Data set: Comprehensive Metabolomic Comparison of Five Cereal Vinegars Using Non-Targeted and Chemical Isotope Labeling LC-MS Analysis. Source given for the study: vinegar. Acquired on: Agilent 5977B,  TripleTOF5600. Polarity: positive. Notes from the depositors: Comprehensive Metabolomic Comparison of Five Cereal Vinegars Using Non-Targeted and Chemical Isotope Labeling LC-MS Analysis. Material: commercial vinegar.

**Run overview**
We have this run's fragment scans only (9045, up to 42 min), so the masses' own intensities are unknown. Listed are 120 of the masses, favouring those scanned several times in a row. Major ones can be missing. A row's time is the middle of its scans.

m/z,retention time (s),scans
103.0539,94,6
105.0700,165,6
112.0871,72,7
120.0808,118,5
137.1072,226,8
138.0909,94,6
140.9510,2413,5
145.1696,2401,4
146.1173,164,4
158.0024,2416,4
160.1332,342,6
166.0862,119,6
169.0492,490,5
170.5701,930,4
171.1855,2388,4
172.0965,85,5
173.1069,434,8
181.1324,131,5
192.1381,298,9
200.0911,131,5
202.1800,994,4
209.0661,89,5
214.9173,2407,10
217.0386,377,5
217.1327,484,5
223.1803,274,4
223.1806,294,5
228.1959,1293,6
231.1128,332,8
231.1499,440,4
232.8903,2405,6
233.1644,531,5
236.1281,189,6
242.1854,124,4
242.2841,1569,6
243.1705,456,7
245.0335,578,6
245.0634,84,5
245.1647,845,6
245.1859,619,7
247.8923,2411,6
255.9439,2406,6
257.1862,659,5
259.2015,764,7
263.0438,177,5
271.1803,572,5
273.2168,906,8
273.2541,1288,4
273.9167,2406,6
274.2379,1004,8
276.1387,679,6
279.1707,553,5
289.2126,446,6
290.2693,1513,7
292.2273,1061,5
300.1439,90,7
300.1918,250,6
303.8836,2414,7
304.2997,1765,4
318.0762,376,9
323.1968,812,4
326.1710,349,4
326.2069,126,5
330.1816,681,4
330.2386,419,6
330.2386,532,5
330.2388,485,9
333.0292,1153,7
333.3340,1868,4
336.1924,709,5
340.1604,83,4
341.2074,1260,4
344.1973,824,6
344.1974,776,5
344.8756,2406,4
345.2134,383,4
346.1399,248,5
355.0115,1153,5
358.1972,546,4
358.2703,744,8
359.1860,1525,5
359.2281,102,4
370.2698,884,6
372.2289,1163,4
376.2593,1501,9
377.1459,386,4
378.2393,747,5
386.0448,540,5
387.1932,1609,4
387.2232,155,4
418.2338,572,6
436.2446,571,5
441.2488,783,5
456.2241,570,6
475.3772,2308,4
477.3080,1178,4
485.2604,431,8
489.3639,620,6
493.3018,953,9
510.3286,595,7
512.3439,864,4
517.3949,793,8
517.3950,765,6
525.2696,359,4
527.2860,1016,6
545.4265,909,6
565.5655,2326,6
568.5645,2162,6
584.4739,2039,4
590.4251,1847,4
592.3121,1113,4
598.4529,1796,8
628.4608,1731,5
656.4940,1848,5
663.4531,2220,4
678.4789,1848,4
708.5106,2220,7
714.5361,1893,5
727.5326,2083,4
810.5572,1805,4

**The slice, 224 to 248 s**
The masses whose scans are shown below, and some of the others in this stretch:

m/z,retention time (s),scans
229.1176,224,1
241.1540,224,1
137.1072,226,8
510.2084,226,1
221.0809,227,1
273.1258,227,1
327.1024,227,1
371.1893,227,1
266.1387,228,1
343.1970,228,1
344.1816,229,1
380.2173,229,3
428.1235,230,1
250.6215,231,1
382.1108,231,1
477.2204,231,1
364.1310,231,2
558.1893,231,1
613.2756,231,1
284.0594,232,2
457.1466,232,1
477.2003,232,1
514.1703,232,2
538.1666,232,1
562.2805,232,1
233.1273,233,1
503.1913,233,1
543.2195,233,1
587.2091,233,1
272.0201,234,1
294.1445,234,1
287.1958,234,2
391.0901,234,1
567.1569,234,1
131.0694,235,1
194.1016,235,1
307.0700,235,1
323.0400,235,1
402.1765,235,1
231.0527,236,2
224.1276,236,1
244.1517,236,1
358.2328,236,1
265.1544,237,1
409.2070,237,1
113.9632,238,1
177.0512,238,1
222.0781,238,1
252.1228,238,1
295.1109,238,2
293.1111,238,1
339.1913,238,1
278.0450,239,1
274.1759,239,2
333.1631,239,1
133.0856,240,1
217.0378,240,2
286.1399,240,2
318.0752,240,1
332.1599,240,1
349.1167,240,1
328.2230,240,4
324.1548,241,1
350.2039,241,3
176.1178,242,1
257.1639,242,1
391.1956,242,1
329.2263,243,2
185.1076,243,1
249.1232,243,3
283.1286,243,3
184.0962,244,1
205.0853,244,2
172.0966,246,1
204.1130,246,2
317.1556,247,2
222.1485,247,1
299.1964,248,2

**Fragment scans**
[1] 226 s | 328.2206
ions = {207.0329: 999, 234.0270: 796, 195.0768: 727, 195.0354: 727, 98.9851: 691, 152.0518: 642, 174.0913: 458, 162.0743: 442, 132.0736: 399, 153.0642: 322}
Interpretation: Best ion formula, uncertain: C16H30N3O4+. Another ion of the same compound would help confirm this. Much of the strong signal is not assigned to this ion.

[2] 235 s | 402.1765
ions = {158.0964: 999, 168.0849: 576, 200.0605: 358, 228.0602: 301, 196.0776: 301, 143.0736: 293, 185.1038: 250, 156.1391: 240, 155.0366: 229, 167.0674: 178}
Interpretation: Small ions: 158.0964 C11H12N+, 156.1391 C9H18NO+. No formula scored well. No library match.

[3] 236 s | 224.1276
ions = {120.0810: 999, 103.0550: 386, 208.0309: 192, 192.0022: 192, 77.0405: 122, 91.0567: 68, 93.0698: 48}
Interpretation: Ion formula C12H18NO3+; adduct and structure open.
Annotated peaks: m/z 93.0698 C7H9+ | m/z 103.0550 C8H7+ | m/z 120.0810 C8H10N+

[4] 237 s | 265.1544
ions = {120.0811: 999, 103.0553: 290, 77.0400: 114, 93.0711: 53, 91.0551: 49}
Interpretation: [M+H]+ of C14H20N2O3; probably Phenylalanylvaline, CC(C)C(NC(=O)C(N)Cc1ccccc1)C(=O)O or a near isomer. Likely class: Carboxylic acids and derivatives.
Annotated peaks: m/z 91.0551 C7H7+ | m/z 93.0711 C7H9+ | m/z 103.0553 C8H7+ | m/z 120.0811 C8H10N+

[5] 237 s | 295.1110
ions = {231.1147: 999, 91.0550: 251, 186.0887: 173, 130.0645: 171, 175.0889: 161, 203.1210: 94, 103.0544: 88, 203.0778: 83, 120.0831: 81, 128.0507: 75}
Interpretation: C14H19N2O3S+; most likely C14H18N2O3S as [M+H]+. No structure assigned.
Annotated peaks: m/z 91.0550 C7H7+ | m/z 103.0544 C8H7+ | m/z 128.0507 C9H6N+ | m/z 130.0645 C9H8N+ | m/z 231.1147 C13H15N2O2+ (CH4OS lost)

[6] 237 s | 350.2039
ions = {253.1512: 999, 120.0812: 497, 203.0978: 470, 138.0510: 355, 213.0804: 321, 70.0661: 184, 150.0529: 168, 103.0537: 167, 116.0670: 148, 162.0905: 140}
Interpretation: Small ions: 120.0812 C8H10N+, 70.0661 C4H8N+. No formula scored well. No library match.

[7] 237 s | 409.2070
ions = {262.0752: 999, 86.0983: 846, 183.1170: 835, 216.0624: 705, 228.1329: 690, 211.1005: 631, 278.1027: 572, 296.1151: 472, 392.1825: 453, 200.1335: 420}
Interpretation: Best ion formula, uncertain: C19H29N4O6+.
Possible structures for C19H28N4O6 [M+H]+ (probability): Leu-Asn-Tyr, CC(C)CC(N)C(=O)NC(CC(N)=O)C(=O)NC(Cc1ccc(O)cc1)C(=O)O 18% | Ile-Asn-Tyr, CCC(C)C(N)C(=O)NC(CC(N)=O)C(=O)NC(Cc1ccc(O)cc1)C(=O)O 11% | Asn-Leu-Tyr, CC(C)CC(NC(=O)C(N)CC(N)=O)C(=O)NC(Cc1ccc(O)cc1)C(=O)O 4% | something else 67%
Annotated peaks: m/z 183.1170 C14H15+ | m/z 211.1005 C14H13NO+• | m/z 216.0624 C7H10N3O5+ | m/z 262.0752 C16H10N2O2+• | m/z 278.1027 C14H16NO5+ | m/z 296.1151 C14H18NO6+ | m/z 392.1825 C19H26N3O6+ (NH3 lost)

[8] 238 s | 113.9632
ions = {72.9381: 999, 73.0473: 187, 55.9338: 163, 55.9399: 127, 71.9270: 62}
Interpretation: Likely inorganic or metal-containing ion.

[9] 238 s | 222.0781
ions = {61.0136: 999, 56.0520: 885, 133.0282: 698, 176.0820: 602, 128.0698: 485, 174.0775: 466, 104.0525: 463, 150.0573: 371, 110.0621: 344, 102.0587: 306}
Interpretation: Best ion formula, uncertain: C8H16NO4S+. The call may need more than this one scan. Much of the strong signal is not assigned to this ion.

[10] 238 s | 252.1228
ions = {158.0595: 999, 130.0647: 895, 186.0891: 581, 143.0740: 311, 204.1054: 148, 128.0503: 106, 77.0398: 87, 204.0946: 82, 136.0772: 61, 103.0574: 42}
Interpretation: C13H18NO4+; most likely C13H17NO4 as [M+H]+. No structure assigned.
Annotated peaks: m/z 77.0398 C6H5+ | m/z 128.0503 C9H6N+ | m/z 130.0647 C9H8N+ | m/z 143.0740 C10H9N+• | m/z 158.0595 C10H8NO+

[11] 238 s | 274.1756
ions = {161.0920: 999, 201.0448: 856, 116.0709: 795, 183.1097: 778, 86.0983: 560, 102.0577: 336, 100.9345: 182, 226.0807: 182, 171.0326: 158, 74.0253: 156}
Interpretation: C12H24N3O4+; most likely C12H23N3O4 as [M+H]+. No structure assigned. Much of the strong signal is not assigned to this ion.

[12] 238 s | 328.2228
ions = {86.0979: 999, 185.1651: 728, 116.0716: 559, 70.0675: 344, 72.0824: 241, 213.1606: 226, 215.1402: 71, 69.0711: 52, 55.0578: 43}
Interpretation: Ion formula C16H30N3O4+; adduct and structure open. Another ion of the same compound would help confirm this.

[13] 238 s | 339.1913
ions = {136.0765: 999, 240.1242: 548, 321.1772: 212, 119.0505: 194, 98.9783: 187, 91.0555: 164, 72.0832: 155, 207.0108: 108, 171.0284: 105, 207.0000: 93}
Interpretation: C17H27N2O5+; most likely C17H26N2O5 as [M+H]+. No structure assigned.
Annotated peaks: m/z 91.0555 C7H7+ | m/z 119.0505 C8H7O+ | m/z 136.0765 C8H10NO+ | m/z 171.0284 C7H7O5+ | m/z 240.1242 C12H18NO4+ (C5H9NO lost)

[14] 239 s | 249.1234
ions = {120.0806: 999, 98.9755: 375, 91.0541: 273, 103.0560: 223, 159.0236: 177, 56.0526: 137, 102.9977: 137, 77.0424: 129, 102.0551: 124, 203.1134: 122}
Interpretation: C13H17N2O3+; most likely C13H16N2O3 as [M+H]+. No structure assigned.

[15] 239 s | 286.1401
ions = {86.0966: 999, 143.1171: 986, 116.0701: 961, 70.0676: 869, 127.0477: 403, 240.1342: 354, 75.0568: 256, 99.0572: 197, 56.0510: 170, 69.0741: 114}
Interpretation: Losses from the precursor: CH2O2 to 240.1342. Formula candidates: C12H20N3O5+, score 0.58. The first would be C12H19N3O5 as [M+H]+. Under C12H20N3O5+: fragment formulas: 240.1342 C11H18N3O3+, 143.1171 C7H15N2O+, 116.0701 C5H10NO2+, 86.0966 C5H12N+. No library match.

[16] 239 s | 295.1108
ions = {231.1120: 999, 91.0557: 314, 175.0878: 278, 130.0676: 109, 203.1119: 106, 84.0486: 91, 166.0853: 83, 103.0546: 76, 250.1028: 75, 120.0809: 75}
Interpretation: C14H19N2O3S+; most likely C14H18N2O3S as [M+H]+. No structure assigned.
Annotated peaks: m/z 103.0546 C8H7+ | m/z 120.0809 C8H10N+ | m/z 130.0676 C6H12NS+ | m/z 166.0853 C9H12NO2+ | m/z 175.0878 C10H11N2O+ | m/z 231.1120 C13H15N2O2+ (CH4OS lost)

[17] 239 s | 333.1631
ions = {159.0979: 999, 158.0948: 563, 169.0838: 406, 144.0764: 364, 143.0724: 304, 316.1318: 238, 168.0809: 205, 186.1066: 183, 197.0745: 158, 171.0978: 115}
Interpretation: C17H22N3O4+; most likely C17H21N3O4 as [M+H]+. No structure assigned. What was isolated is the M+1 isotope of that ion.

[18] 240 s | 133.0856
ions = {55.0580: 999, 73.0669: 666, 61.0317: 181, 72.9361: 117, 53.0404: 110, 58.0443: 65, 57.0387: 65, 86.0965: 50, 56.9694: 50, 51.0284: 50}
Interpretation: C6H13O3+; most likely C6H12O3 as [M+H]+. No structure assigned. Much of the strong signal is not assigned to this ion.

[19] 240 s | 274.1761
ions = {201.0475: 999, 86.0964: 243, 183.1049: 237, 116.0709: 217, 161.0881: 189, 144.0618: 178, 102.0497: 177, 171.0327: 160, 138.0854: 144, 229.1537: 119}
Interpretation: Best ion formula, uncertain: C12H24N3O4+. A better scan would help confirm this. Much of the strong signal is not assigned to this ion.

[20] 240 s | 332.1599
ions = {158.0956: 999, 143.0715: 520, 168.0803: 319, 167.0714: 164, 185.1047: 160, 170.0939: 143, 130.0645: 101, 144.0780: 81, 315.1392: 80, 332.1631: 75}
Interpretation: C17H22N3O4+; most likely C17H21N3O4 as [M+H]+. No structure assigned.
Possible structures for C17H21N3O4 [M+H]+ (probability): CC1NC(C(=O)NC(C(=O)O)C(C)O)Cc2c1[nH]c1ccccc21 (in silico) 20% | something else 80%
Annotated peaks: m/z 130.0645 C9H8N+ | m/z 143.0715 C7H11O3+ | m/z 144.0780 C5H10N3O2+ | m/z 158.0956 C11H12N+ | m/z 167.0714 C9H11O3+ | m/z 168.0803 C12H10N+ | m/z 332.1631 precursor

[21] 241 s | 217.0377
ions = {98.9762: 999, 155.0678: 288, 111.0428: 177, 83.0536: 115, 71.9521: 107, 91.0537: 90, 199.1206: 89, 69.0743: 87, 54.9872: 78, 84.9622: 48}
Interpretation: Formula candidates: C5H15O5P2+, score 0.13. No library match.

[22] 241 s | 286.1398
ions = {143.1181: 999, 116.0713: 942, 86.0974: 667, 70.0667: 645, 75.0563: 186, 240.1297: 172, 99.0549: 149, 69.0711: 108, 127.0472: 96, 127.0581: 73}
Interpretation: Small ions: 116.0713 C5H10NO2+, 99.0549 C4H7N2O+, 86.0974 C5H12N+, 75.0563 C2H7N2O+, 69.0711 C5H9+. Formula candidates: C12H20N3O5+, score 0.40. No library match.

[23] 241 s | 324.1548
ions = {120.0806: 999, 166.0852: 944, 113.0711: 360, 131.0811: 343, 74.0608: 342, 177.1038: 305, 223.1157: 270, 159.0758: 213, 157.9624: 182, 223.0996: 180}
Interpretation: C15H22N3O5+; most likely C15H21N3O5 as [M+H]+. No structure assigned.
Possible structures for C15H21N3O5 [M+H]+ (probability): Thr-Gly-Phe, CC(O)C(N)C(=O)NCC(=O)NC(Cc1ccccc1)C(=O)O 19% | Ser-Ala-Phe, CC(NC(=O)C(N)CO)C(=O)NC(Cc1ccccc1)C(=O)O 10% | Gly-Thr-Phe, CC(O)C(NC(=O)CN)C(=O)NC(Cc1ccccc1)C(=O)O 9% | Ala-Ser-Phe, CC(N)C(=O)NC(CO)C(=O)NC(Cc1ccccc1)C(=O)O 7% | something else 55%
Annotated peaks: m/z 74.0608 C3H8NO+ | m/z 113.0711 C5H9N2O+ | m/z 120.0806 C8H10N+ | m/z 131.0811 C5H11N2O2+ | m/z 159.0758 C6H11N2O3+ | m/z 177.1038 C10H13N2O+

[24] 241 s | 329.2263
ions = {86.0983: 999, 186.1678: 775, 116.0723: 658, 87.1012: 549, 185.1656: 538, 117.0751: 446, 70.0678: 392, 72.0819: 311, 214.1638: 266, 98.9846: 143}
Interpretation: Best ion formula, uncertain: C16H30N3O4+. What was isolated is the M+1 isotope of that ion.

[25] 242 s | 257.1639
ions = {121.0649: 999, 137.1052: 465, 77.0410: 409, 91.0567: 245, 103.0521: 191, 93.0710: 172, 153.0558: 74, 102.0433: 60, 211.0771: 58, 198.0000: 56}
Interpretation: Small ions: 93.0710 C7H9+. No formula scored well. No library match.

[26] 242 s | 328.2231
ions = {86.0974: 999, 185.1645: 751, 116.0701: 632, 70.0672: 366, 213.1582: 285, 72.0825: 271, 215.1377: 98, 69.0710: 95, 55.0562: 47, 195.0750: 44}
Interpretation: C16H30N3O4+; most likely C16H29N3O4 as [M+H]+. No structure assigned.
Possible structures for C16H29N3O4 [M+H]+ (probability): Ile-Val-Pro, CCC(C)C(N)C(=O)NC(C(=O)N1CCCC1C(=O)O)C(C)C 10% | Val-Ile-Pro, CCC(C)C(NC(=O)C(N)C(C)C)C(=O)N1CCCC1C(=O)O 8% | Leu-Val-Pro, CC(C)CC(N)C(=O)NC(C(=O)N1CCCC1C(=O)O)C(C)C 6% | Val-Leu-Pro, CC(C)CC(NC(=O)C(N)C(C)C)C(=O)N1CCCC1C(=O)O 4% | something else 72%
Annotated peaks: m/z 69.0710 C5H9+ | m/z 86.0974 C5H12N+ | m/z 116.0701 C5H10NO2+ | m/z 185.1645 C10H21N2O+

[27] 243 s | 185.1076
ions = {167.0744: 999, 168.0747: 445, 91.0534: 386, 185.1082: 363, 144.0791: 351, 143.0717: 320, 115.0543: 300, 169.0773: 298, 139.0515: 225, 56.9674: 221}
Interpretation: Ion formula C12H13N2+; adduct and structure open.

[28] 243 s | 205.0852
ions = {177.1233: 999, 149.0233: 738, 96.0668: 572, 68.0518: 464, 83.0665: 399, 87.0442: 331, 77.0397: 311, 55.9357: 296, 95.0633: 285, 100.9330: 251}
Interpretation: Best ion formula, uncertain: C12H13O3+. A better scan would help confirm this. Much of the strong signal is not assigned to this ion.

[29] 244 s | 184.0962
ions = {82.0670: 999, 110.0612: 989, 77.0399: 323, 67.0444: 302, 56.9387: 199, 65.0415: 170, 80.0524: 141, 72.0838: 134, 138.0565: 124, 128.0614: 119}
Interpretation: Ion formula C9H14NO3+; adduct and structure open. A better scan would help confirm this. Much of the strong signal is not assigned to this ion.

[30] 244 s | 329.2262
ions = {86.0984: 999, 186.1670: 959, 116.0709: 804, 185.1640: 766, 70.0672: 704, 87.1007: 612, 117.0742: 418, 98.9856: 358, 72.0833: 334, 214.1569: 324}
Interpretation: Best ion formula, uncertain: C16H30N3O4+. What was isolated is the M+1 isotope of that ion.

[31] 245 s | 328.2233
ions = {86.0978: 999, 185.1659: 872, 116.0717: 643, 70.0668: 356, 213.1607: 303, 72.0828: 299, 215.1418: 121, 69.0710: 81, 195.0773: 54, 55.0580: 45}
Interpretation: C16H30N3O4+; most likely C16H29N3O4 as [M+H]+. No structure assigned. Likely class: Carboxylic acids and derivatives. Another ion of the same compound would help confirm this.
Annotated peaks: m/z 69.0710 C5H9+ | m/z 116.0717 C5H10NO2+ | m/z 185.1659 C10H21N2O+ | m/z 213.1607 C11H21N2O2+ | m/z 215.1418 C13H17N3+•

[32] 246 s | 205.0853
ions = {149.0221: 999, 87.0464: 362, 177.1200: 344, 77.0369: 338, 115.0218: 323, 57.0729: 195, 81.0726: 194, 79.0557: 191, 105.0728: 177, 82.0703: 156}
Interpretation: Best ion formula, uncertain: C12H13O3+. Much of the strong signal is not assigned to this ion.

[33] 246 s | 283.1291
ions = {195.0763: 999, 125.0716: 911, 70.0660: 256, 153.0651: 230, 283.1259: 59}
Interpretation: C13H19N2O5+; most likely C13H18N2O5 as [M+H]+. No structure assigned. Likely class: Carboxylic acids and derivatives.
Annotated peaks: m/z 70.0660 C4H8N+ | m/z 125.0716 C6H9N2O+ | m/z 153.0651 C7H9N2O2+ | m/z 195.0763 C9H11N2O3+ (C4H8O2 lost)

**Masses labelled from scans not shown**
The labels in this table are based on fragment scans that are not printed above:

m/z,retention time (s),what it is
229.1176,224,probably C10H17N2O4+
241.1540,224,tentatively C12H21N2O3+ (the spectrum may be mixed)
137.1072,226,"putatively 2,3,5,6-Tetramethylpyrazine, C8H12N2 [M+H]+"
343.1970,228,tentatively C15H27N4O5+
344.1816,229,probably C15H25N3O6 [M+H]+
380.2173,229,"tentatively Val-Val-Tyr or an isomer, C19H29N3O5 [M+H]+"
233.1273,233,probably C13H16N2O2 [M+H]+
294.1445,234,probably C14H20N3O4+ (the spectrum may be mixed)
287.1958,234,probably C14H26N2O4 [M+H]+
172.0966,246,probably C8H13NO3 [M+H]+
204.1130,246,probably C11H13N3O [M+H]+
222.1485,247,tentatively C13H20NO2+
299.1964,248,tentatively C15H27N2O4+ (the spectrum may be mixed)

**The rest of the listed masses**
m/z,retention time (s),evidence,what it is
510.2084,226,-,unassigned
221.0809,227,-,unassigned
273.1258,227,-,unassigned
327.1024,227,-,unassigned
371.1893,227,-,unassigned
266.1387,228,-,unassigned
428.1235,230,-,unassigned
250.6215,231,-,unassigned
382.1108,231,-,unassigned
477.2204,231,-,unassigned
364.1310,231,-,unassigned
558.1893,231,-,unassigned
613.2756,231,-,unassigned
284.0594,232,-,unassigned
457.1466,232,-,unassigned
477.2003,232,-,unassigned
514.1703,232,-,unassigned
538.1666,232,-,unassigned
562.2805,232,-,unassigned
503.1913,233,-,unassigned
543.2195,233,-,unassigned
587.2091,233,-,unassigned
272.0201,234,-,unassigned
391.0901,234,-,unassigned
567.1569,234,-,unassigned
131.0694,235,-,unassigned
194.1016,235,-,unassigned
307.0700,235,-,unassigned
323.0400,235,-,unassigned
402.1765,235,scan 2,unassigned
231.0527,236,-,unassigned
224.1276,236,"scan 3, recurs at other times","C12H18NO3+ (perhaps background, or a peak's tail)"
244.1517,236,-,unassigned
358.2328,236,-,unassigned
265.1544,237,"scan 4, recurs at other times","likely Phenylalanylvaline or an isomer, C14H20N2O3 [M+H]+ (perhaps background, or a peak's tail)"
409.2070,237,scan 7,tentatively C19H29N4O6+
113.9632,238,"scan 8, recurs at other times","probably an inorganic or metal-containing ion (perhaps background, or a peak's tail)"
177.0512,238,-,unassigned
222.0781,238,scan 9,tentatively C8H16NO4S+ (the spectrum may be mixed)
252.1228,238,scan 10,probably C13H17NO4 [M+H]+
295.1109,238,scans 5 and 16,probably C14H18N2O3S [M+H]+
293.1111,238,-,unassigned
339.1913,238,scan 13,probably C17H26N2O5 [M+H]+
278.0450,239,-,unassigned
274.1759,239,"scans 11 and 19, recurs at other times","probably C12H23N3O4 [M+H]+ (the spectrum may be mixed) (perhaps background, or a peak's tail)"
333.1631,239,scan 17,perhaps an isotope peak of C17H22N3O4+
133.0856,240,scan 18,probably C6H12O3 [M+H]+ (the spectrum may be mixed)
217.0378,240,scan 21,unassigned
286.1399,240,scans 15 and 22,unassigned
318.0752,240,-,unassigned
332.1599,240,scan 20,probably C17H21N3O4 [M+H]+
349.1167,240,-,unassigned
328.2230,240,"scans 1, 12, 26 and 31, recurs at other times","probably C16H29N3O4 [M+H]+ (perhaps background, or a peak's tail)"
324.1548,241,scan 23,probably C15H21N3O5 [M+H]+
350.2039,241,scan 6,unassigned
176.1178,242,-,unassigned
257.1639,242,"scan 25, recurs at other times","unassigned (perhaps background, or a peak's tail)"
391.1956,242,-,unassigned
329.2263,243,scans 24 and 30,perhaps an isotope peak of C16H30N3O4+
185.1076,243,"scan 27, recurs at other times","probably C12H13N2+ (perhaps background, or a peak's tail)"
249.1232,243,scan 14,probably C13H16N2O3 [M+H]+
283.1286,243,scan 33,probably C13H18N2O5 [M+H]+
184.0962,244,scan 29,probably C9H14NO3+ (the spectrum may be mixed)
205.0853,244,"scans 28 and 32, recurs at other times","tentatively C12H13O3+ (the spectrum may be mixed) (perhaps background, or a peak's tail)"
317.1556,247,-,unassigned